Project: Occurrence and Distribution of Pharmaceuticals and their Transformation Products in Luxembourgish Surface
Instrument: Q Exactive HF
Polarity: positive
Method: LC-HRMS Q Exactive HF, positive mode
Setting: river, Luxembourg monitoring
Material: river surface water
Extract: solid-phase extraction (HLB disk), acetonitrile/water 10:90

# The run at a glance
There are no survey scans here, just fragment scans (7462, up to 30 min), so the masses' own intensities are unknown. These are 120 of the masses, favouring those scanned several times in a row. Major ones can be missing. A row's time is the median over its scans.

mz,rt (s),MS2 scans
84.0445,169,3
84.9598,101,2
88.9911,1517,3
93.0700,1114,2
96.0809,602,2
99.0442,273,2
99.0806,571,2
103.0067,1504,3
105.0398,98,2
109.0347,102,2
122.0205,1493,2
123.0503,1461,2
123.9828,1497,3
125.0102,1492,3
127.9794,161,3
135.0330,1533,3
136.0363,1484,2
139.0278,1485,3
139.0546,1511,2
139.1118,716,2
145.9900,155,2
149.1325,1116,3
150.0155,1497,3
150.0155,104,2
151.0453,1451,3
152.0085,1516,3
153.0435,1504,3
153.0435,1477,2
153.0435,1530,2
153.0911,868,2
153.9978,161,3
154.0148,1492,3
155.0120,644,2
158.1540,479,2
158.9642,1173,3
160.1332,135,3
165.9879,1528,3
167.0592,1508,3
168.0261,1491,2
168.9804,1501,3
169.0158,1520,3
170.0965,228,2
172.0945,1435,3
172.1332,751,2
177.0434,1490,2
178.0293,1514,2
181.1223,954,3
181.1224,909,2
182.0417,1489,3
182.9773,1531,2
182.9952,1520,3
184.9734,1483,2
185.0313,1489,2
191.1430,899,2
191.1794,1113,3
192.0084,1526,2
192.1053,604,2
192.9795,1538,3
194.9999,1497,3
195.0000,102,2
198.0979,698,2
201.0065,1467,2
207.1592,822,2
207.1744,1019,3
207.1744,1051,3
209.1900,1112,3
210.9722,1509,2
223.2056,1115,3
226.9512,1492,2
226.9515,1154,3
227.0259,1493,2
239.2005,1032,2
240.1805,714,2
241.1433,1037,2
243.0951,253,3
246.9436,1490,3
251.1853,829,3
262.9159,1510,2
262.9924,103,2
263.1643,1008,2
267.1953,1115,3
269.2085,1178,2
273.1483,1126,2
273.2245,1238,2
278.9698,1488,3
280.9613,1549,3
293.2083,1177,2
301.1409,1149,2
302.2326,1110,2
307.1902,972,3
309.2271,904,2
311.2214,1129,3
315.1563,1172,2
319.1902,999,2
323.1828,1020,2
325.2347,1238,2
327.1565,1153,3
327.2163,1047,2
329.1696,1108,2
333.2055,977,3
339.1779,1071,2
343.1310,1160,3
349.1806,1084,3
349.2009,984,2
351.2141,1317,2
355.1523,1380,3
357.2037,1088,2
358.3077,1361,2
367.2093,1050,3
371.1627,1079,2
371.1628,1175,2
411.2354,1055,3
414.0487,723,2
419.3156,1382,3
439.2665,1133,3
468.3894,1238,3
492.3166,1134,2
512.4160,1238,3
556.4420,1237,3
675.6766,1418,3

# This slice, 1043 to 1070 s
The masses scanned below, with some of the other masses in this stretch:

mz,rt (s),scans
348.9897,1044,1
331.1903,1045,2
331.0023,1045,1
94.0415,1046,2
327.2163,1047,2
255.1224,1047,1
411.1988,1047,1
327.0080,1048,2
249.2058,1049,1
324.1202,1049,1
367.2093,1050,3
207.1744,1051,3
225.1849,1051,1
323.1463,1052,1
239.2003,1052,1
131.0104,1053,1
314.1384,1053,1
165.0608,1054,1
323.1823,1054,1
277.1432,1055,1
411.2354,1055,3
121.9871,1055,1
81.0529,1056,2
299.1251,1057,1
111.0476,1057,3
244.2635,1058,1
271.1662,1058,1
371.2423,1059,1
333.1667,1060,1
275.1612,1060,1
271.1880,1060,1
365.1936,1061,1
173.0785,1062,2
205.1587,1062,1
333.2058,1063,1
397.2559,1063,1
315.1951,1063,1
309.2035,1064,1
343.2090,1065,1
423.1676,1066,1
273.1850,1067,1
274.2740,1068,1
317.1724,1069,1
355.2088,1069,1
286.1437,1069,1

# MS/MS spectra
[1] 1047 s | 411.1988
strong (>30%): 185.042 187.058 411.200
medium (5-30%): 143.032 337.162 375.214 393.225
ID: Ion C19H32NaO8+, likely [M+Na]+ of C19H32O8; structure open. Estimated probability 0.95.
Annotated peaks:
  143.032 C4H8NaO4+
  185.042 C6H10NaO5+
  187.058 C6H12NaO5+
  337.162 C16H26NaO6+ loss of C3H6O2
  411.200 C19H32NaO8+ (precursor)

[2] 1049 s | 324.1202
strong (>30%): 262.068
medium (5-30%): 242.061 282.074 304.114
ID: Neutral formula C17H16F3NO2 ([M+H]+); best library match Flutolanil, SMILES CC(C)Oc1cccc(NC(=O)c2ccccc2C(F)(F)F)c1.
Annotated peaks:
  262.068 C14H10F2NO2+ loss of C3H7F
  282.074 C14H11F3NO2+ loss of C3H6
  304.114 C17H16F2NO2+ loss of HF

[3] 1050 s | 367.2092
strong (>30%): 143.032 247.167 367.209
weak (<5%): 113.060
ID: Ion C18H32NaO6+, likely [M+Na]+ of C18H32O6; structure open. Estimated probability 0.75.
Annotated peaks:
  113.060 C6H9O2+
  143.032 C4H8NaO4+
  247.167 C14H24NaO2+ loss of C4H8O4
  367.209 C18H32NaO6+ (precursor)

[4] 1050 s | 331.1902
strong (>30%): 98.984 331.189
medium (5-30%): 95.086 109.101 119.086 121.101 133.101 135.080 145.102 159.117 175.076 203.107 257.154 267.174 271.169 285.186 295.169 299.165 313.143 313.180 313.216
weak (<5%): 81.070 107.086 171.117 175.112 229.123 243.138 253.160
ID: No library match. No formula scored well. Mass differences fit H2O to 313.180, CH2O2 to 285.186, C2H4O2 to 271.169, CH2O2 + H2O to 267.174. Fragments with one fitting formula: 171.117 C13H15+, 159.117 C12H15+, 145.102 C11H13+, 133.101 C10H13+, 121.101 C9H13+, 119.086 C9H11+, 109.101 C8H13+, 107.086 C8H11+, 95.086 C7H11+, 81.070 C6H9+.

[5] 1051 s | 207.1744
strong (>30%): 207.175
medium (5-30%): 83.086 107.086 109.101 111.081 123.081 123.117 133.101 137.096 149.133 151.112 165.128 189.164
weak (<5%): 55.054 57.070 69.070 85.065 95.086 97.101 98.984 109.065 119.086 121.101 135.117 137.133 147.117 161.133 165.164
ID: Ion formula C14H23O+; adduct and structure open. Estimated probability 1.00.
Annotated peaks:
  55.054 C4H7+ loss of C10H16O
  57.070 C4H9+ loss of C10H14O
  69.070 C5H9+ loss of C9H14O
  83.086 C6H11+ loss of C8H12O
  85.065 C5H9O+ loss of C9H14
  95.086 C7H11+ loss of C7H12O
  97.101 C7H13+ loss of C7H10O
  107.086 C8H11+ loss of C6H12O
  109.065 C7H9O+ loss of C7H14
  109.101 C8H13+ loss of C6H10O
  111.081 C7H11O+ loss of C7H12
  119.086 C9H11+ loss of C5H12O
  121.101 C9H13+ loss of C5H10O
  123.081 C8H11O+ loss of C6H12
  123.117 C9H15+ loss of C5H8O
  133.101 C10H13+ loss of C4H10O
  135.117 C10H15+ loss of C4H8O
  137.096 C9H13O+ loss of C5H10
  137.133 C10H17+ loss of C4H6O
  147.117 C11H15+ loss of C3H8O
  149.133 C11H17+ loss of C3H6O
  151.112 C10H15O+ loss of C4H8
  161.133 C12H17+ loss of C2H6O
  165.128 C11H17O+ loss of C3H6
  165.164 C12H21+ loss of C2H2O
  189.164 C14H21+ loss of H2O
  207.175 C14H23O+ (precursor)

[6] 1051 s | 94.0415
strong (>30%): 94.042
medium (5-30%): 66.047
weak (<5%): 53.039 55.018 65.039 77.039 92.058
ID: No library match. No formula scored well. Mass differences fit CO to 66.047. Fragments with one fitting formula: 77.039 C6H5+, 65.039 C5H5+, 53.039 C4H5+.

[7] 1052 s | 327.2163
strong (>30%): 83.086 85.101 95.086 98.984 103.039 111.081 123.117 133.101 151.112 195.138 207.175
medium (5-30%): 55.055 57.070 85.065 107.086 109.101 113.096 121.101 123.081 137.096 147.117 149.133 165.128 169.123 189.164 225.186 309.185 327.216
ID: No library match. Tentative formulas, best first: C18H31O5+, score 0.81. If C18H31O5+: assigned product ions: 225.186 C14H25O2+, 207.175 C14H23O+, 195.138 C12H19O2+, 189.164 C14H21+, 169.123 C10H17O2+, 165.128 C11H17O+, 151.112 C10H15O+, 149.133 C11H17+, 147.117 C11H15+, 137.096 C9H13O+, 133.101 C10H13+, 123.117 C9H15+, 123.081 C8H11O+, 121.101 C9H13+, 113.096 C7H13O+, 111.081 C7H11O+, 109.101 C8H13+, 107.086 C8H11+, 103.039 C4H7O3+, 95.086 C7H11+, 85.101 C6H13+, 85.065 C5H9O+, 83.086 C6H11+, 57.070 C4H9+, 55.055 C4H7+.

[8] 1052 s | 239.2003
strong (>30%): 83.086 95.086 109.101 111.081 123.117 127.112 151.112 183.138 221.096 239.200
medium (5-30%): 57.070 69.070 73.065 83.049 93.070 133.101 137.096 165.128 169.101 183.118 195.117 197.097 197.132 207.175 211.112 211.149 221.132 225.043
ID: Ion formula probably C15H27O2+. Estimated probability 0.81.
Annotated peaks:
  57.070 C4H9+ loss of C11H18O2
  69.070 C5H9+ loss of C10H18O2
  73.065 C4H9O+ loss of C11H18O
  83.049 C5H7O+ loss of C10H20O
  83.086 C6H11+ loss of C9H16O2
  93.070 C7H9+ loss of C8H18O2
  95.086 C7H11+ loss of C8H16O2
  109.101 C8H13+ loss of C7H14O2
  111.081 C7H11O+ loss of C8H16O
  123.117 C9H15+ loss of C6H12O2
  127.112 C8H15O+ loss of C7H12O
  137.096 C9H13O+ loss of C6H14O
  151.112 C10H15O+ loss of C5H12O
  165.128 C11H17O+ loss of C4H10O
  183.138 C11H19O2+ loss of C4H8
  207.175 C14H23O+ loss of CH4O
  239.200 C15H27O2+ (precursor)

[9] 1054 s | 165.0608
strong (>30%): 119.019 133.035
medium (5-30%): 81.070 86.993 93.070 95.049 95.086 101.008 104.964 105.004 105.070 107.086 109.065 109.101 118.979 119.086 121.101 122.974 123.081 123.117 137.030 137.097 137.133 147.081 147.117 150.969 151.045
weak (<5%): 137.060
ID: Likely magnesium adduct ion: MgC4H13O5+. Estimated probability 0.79.

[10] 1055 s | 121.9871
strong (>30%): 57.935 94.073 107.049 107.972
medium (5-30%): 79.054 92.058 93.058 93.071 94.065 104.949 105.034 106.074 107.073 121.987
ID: Likely inorganic or metal-containing ion. A better scan would help confirm this. Estimated probability 0.77.

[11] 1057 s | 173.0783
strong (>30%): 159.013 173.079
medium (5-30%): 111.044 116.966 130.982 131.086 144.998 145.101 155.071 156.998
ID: Ion formula probably C6H14NaO4+. Another ion of the same compound would help confirm this.

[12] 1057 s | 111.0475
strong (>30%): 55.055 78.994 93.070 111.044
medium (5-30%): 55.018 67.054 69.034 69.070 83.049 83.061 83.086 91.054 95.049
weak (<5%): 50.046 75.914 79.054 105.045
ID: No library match. No formula scored well.

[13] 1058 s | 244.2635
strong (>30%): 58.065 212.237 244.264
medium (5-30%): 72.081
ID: Ion formula C15H34NO+; adduct and structure open. Estimated probability 0.99.
Annotated peaks:
  58.065 C3H8N+ loss of C12H26O
  72.081 C4H10N+ loss of C11H24O
  212.237 C14H30N+ loss of CH4O
  244.264 C15H34NO+ (precursor)

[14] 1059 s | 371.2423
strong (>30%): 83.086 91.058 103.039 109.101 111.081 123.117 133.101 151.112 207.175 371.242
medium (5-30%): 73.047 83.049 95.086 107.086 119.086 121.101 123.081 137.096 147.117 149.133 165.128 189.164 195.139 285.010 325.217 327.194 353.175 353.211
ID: Ion formula probably C18H36NaO6+. A better scan would help confirm this. Estimated probability 0.73.
Annotated peaks:
  83.049 C5H7O+
  83.086 C6H11+
  95.086 C7H11+
  103.039 C4H7O3+
  107.086 C8H11+
  109.101 C8H13+
  111.081 C7H11O+
  119.086 C9H11+
  121.101 C9H13+
  123.081 C8H11O+
  123.117 C9H15+
  133.101 C10H13+
  137.096 C9H13O+
  147.117 C11H15+
  149.133 C11H17+
  151.112 C10H15O+
  165.128 C11H17O+
  189.164 C14H21+
  195.139 C12H19O2+
  371.242 C18H36NaO6+ (precursor)

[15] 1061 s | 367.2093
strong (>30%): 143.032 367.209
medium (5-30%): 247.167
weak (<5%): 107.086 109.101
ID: Ion C18H32NaO6+, likely [M+Na]+ of C18H32O6; structure open. Estimated probability 0.73.
Annotated peaks:
  107.086 C8H11+
  109.101 C8H13+
  143.032 C4H8NaO4+
  247.167 C14H24NaO2+ loss of C4H8O4
  367.209 C18H32NaO6+ (precursor)

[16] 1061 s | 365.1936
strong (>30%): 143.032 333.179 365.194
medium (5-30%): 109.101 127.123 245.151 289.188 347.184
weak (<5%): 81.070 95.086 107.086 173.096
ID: Ion C18H30NaO6+, likely [M+Na]+ of C18H30O6; structure open. Estimated probability 0.73.
Annotated peaks:
  81.070 C6H9+
  95.086 C7H11+
  107.086 C8H11+
  109.101 C8H13+
  143.032 C4H8NaO4+
  173.096 C12H13O+
  245.151 C14H22NaO2+ loss of C4H8O4
  347.184 C18H28NaO5+ loss of H2O
  365.194 C18H30NaO6+ (precursor)

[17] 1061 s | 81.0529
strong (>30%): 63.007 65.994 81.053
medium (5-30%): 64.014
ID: Ion formula probably C5H6N+. The selected precursor is its M+1 isotope peak.

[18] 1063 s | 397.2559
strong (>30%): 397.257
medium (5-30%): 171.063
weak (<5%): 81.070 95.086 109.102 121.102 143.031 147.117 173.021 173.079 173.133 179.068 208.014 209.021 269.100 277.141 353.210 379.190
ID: Ion formula probably C20H38NaO6+. Estimated probability 0.57.
Annotated peaks:
  81.070 C6H9+
  95.086 C7H11+
  109.102 C8H13+
  121.102 C9H13+
  143.031 C4H8NaO4+
  147.117 C11H15+
  171.063 C6H12NaO4+
  173.079 C6H14NaO4+
  173.133 C13H17+
  179.068 C8H12NaO3+
  269.100 C11H18NaO6+ loss of C9H20
  397.257 C20H38NaO6+ (precursor)

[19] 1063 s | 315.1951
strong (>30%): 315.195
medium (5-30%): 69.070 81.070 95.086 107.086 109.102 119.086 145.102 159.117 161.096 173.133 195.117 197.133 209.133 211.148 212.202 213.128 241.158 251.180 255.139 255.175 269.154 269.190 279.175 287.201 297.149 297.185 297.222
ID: Ion formula C20H27O3+; adduct and structure open. Estimated probability 1.00.
Annotated peaks:
  69.070 C5H9+
  81.070 C6H9+
  95.086 C7H11+
  107.086 C8H11+
  109.102 C8H13+
  119.086 C9H11+ loss of C11H16O3
  145.102 C11H13+ loss of C9H14O3
  159.117 C12H15+ loss of C8H12O3
  161.096 C11H13O+ loss of C9H14O2
  173.133 C13H17+ loss of C7H10O3
  195.117 C15H15+ loss of C5H12O3
  197.133 C15H17+ loss of C5H10O3
  209.133 C16H17+ loss of C4H10O3
  211.148 C16H19+ loss of C4H8O3
  213.128 C15H17O+ loss of C5H10O2
  241.158 C17H21O+ loss of C3H6O2
  251.180 C19H23+ loss of CH2O2 + H2O
  255.139 C17H19O2+ loss of C3H8O
  255.175 C18H23O+ loss of C2H4O2
  269.154 C18H21O2+ loss of C2H6O
  269.190 C19H25O+ loss of CH2O2
  279.175 C20H23O+ loss of 2 H2O
  287.201 C19H27O2+ loss of CO
  297.185 C20H25O2+ loss of H2O
  315.195 C20H27O3+ (precursor)

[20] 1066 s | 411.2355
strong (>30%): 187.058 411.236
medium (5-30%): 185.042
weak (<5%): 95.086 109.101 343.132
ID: Ion formula probably C20H36NaO7+. Estimated probability 0.66.
Annotated peaks:
  95.086 C7H11+
  109.101 C8H13+
  185.042 C6H10NaO5+
  187.058 C6H12NaO5+
  411.236 C20H36NaO7+ (precursor)

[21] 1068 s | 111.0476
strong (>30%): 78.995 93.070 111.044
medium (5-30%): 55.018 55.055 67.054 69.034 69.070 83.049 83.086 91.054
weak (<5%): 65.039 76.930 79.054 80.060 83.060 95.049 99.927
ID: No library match. No formula scored well.

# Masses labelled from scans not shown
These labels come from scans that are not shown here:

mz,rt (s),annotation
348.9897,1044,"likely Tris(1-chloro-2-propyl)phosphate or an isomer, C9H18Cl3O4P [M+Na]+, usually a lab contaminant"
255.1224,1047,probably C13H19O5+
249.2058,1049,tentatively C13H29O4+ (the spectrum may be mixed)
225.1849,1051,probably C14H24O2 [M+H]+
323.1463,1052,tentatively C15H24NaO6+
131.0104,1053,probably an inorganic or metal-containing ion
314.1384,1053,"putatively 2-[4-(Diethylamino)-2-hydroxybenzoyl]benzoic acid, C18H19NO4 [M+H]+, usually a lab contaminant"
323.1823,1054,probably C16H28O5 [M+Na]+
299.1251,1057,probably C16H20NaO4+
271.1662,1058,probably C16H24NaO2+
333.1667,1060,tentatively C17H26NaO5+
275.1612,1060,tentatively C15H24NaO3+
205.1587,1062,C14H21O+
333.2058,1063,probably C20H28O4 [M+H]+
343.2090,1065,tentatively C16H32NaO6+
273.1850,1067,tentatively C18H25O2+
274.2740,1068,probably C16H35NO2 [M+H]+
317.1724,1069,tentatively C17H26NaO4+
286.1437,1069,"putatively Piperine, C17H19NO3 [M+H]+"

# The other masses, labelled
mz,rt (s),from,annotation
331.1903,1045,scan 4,unlabelled
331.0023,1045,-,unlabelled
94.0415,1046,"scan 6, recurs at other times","unlabelled (perhaps background, or a peak's tail)"
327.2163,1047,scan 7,unlabelled
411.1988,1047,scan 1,probably C19H32O8 [M+Na]+
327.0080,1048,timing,"probably [M+H]+ of the molecule that gives 348.9897 (likely Tris(1-chloro-2-propyl)phosphate or an isomer), usually a lab contaminant"
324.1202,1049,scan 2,"putatively Flutolanil, C17H16F3NO2 [M+H]+"
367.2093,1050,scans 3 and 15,probably C18H32O6 [M+Na]+
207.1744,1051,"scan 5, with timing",probably [M+H-H2O]+ of the molecule that gives 225.1849 (C14H24O2)
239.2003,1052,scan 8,tentatively C15H27O2+
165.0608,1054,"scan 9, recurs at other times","probably a magnesium adduct ion (perhaps background, or a peak's tail)"
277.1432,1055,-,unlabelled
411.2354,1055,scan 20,tentatively C20H36NaO7+
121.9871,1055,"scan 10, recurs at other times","probably an inorganic or metal-containing ion (perhaps background, or a peak's tail)"
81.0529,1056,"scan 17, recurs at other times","perhaps an isotope peak of C5H6N+ (perhaps background, or a peak's tail)"
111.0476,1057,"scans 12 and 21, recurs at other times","unlabelled (perhaps background, or a peak's tail)"
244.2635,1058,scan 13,C15H34NO+
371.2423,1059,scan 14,tentatively C18H36NaO6+
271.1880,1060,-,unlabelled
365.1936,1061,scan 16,probably C18H30O6 [M+Na]+
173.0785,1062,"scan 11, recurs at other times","tentatively C6H14NaO4+ (perhaps background, or a peak's tail)"
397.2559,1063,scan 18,tentatively C20H38NaO6+
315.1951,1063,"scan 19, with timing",probably [M+H-H2O]+ of the molecule that gives 333.2058 (C20H28O4)
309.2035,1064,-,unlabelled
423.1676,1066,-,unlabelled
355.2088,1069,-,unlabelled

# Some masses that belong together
- At 1044 s, 2 masses probably come from one molecule, likely Tris(1-chloro-2-propyl)phosphate or an isomer (C9H18Cl3O4P), usually a lab contaminant: 348.9897 [M+Na]+ and 327.0080 [M+H]+.
- At 1051 s, 2 masses probably come from one molecule, C14H24O2: 225.1849 [M+H]+ and 207.1744 [M+H-H2O]+.
- At 1063 s, 2 masses probably come from one molecule, C20H28O4: 333.2058 [M+H]+ and 315.1951 [M+H-H2O]+.